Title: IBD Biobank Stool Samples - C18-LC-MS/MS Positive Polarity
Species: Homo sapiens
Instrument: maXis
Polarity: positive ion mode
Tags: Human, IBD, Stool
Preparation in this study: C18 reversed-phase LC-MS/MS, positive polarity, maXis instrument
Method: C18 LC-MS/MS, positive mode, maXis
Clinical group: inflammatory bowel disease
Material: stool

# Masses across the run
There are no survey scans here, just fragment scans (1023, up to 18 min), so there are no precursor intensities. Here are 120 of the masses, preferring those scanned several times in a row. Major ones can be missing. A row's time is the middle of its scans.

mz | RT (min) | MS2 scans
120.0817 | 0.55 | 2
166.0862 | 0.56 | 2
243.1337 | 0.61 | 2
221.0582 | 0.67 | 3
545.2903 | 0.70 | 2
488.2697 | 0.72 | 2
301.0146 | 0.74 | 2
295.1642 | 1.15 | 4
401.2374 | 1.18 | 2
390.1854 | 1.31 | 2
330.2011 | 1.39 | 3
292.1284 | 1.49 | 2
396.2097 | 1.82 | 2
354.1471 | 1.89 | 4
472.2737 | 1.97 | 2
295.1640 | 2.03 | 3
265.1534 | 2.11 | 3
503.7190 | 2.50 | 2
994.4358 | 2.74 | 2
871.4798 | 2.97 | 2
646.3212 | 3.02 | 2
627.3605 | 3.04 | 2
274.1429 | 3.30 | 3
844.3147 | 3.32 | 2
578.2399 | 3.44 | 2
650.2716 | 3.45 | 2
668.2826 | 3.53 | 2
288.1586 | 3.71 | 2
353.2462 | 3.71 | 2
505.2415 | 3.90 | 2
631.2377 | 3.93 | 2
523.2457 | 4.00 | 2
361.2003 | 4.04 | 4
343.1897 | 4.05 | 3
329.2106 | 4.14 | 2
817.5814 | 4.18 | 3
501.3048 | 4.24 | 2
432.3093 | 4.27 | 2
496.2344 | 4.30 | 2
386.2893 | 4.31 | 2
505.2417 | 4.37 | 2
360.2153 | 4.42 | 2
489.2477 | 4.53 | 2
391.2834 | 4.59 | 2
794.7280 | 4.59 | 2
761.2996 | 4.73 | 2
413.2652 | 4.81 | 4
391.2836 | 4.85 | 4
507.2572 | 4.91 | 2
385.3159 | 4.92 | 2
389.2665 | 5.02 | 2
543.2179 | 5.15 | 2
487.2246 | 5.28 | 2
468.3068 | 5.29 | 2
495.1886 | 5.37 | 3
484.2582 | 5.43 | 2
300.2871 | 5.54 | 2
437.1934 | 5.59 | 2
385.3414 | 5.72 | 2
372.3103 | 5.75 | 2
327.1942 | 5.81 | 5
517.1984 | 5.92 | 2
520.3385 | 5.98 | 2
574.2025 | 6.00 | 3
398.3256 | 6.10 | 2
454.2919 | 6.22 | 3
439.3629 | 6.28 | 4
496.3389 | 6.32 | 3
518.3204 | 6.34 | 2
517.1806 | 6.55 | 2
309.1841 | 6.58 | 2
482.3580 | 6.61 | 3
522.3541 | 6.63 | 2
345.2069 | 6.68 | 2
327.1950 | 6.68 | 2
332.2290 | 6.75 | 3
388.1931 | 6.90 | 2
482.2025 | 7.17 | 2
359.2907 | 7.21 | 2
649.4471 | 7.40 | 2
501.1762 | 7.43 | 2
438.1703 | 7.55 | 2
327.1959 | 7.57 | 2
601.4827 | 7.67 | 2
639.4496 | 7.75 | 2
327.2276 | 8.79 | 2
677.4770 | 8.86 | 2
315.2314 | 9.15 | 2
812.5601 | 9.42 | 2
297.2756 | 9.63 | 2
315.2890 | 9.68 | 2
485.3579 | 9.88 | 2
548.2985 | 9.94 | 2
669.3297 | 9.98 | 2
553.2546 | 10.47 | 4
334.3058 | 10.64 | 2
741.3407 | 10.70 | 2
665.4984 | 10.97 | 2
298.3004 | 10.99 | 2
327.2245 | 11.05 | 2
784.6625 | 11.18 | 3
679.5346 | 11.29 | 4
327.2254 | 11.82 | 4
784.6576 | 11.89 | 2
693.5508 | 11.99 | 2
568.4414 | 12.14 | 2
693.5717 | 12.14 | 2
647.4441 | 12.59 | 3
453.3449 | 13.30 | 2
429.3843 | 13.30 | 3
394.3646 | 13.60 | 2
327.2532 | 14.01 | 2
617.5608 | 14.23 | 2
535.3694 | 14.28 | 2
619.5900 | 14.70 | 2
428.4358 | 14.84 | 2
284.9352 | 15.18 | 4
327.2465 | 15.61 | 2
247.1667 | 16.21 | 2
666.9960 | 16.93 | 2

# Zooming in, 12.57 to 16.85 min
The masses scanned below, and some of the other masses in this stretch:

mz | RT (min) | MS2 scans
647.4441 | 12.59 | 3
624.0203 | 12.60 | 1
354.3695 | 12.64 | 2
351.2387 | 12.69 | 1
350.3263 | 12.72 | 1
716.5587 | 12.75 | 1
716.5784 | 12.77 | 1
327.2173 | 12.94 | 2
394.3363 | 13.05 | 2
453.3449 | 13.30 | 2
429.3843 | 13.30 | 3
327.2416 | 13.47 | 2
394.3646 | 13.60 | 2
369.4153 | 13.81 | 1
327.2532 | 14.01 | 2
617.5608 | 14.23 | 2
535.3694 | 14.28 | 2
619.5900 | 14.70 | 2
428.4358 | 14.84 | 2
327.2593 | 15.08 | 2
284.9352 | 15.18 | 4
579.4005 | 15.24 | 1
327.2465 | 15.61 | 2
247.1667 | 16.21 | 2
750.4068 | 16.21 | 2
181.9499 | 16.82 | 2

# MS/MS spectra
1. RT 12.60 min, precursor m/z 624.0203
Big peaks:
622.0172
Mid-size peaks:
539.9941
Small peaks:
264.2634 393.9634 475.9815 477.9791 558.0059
Likely inorganic or metal-containing ion. Estimated probability 0.80.

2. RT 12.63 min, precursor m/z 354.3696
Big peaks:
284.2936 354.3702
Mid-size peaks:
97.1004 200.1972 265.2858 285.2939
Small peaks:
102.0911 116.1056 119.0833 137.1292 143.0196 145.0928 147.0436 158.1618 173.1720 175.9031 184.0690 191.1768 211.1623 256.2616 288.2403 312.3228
Best ion formula, uncertain: C23H48NO+. This scan alone may not settle the call. Estimated probability 0.74.
Assigned peaks: 354.3702: C23H48NO+ precursor; 312.3228: C20H42NO+ loss of C3H6; 284.2936: C18H38NO+ loss of C5H10; 265.2858: C19H37+ loss of C4H11NO; 256.2616: C16H34NO+ loss of C7H14; 116.1056: C6H14NO+; 102.0911: C5H12NO+; 97.1004: C7H13+

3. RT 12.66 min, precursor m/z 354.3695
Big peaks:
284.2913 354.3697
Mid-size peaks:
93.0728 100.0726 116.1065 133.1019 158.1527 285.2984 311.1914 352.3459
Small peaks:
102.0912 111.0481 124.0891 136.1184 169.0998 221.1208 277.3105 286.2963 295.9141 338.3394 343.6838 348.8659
Best ion formula, uncertain: C23H48NO+. This scan alone may not settle the call. Estimated probability 0.76.
Assigned peaks: 354.3697: C23H48NO+ precursor; 338.3394: C22H44NO+ loss of CH4; 284.2913: C18H38NO+ loss of C5H10; 158.1527: C9H20NO+; 116.1065: C6H14NO+; 102.0912: C5H12NO+

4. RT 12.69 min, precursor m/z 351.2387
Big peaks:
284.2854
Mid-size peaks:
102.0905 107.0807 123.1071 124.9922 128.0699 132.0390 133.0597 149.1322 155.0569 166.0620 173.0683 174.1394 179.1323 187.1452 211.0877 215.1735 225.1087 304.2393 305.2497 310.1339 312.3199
Small ions: 149.1322 C11H17+. No formula scored well. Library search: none.

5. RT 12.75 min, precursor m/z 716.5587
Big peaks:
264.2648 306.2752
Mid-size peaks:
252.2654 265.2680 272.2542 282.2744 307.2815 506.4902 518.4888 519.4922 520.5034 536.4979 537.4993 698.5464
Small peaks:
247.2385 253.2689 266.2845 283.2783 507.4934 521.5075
Likely the lipid HexCer 34:1;O3 (C40H77NO9, [M+H]+). Some main peaks are unassigned, so the spectrum may be mixed.

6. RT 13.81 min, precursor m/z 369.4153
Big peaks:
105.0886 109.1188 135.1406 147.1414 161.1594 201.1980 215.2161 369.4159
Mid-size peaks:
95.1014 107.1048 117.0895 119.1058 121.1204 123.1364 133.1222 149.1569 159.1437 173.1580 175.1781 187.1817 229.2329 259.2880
Small ions: 133.1222 C7H17O2+, 119.1058 C6H15O2+. No formula scored well. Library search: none.

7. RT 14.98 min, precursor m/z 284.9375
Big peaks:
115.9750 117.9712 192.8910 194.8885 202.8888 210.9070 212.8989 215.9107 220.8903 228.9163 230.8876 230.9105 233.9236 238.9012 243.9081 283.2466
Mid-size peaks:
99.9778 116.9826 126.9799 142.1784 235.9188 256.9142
Likely inorganic or metal-containing ion. This scan alone may not settle the call. Estimated probability 0.71.

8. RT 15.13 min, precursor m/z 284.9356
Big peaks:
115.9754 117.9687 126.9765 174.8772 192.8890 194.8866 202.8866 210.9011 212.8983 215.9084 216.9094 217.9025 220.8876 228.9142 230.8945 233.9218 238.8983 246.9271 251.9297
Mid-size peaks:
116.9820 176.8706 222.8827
Likely inorganic or metal-containing ion. Estimated probability 0.80.

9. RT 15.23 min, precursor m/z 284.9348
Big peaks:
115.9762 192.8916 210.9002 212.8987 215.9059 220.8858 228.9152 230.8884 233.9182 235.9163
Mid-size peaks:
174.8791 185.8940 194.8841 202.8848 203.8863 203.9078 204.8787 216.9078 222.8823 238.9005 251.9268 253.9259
Likely inorganic or metal-containing ion. This scan alone may not settle the call. Estimated probability 0.76.

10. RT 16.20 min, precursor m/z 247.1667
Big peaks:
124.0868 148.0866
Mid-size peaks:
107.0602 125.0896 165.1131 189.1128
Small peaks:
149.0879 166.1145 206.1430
Best ion formula, uncertain: C12H19N6+. Estimated probability 0.74.
Assigned peaks: 189.1128: C10H13N4+ loss of C2H6N2; 165.1131: C8H13N4+ loss of C4H6N2; 148.0866: C8H10N3+ loss of C4H9N3; 124.0868: C6H10N3+; 107.0602: C6H7N2+

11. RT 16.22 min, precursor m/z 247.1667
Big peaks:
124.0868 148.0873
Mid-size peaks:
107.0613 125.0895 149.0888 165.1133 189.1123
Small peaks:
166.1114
Best ion formula, uncertain: C12H19N6+. Estimated probability 0.74.
Assigned peaks: 189.1123: C10H13N4+ loss of C2H6N2; 165.1133: C8H13N4+ loss of C4H6N2; 148.0873: C8H10N3+ loss of C4H9N3; 124.0868: C6H10N3+

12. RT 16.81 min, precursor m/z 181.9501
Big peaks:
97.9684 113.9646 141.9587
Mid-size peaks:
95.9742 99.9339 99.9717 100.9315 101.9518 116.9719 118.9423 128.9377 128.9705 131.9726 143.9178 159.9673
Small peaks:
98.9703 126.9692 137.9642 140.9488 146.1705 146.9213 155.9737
Likely inorganic or metal-containing ion. Estimated probability 0.80.

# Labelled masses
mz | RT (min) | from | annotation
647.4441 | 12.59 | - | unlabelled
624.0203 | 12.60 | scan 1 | probably an inorganic or metal-containing ion
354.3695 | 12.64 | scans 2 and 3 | tentatively C23H48NO+
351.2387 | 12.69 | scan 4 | unlabelled
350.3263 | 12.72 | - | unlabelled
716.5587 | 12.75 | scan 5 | likely HexCer 34:1;O3, C40H77NO9 [M+H]+ (the spectrum may be mixed)
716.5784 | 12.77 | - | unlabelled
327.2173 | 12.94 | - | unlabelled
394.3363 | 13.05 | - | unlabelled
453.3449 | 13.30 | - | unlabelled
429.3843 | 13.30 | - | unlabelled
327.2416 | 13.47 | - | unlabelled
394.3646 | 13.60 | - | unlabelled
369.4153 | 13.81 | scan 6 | unlabelled
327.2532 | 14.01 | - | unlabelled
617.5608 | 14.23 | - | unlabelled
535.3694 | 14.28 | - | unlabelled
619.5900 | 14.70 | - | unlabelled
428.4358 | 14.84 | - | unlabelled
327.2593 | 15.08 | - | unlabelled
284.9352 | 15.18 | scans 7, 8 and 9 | probably an inorganic or metal-containing ion
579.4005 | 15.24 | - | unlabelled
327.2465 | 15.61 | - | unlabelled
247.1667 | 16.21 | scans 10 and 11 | tentatively C12H19N6+
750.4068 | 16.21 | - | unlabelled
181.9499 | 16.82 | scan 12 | probably an inorganic or metal-containing ion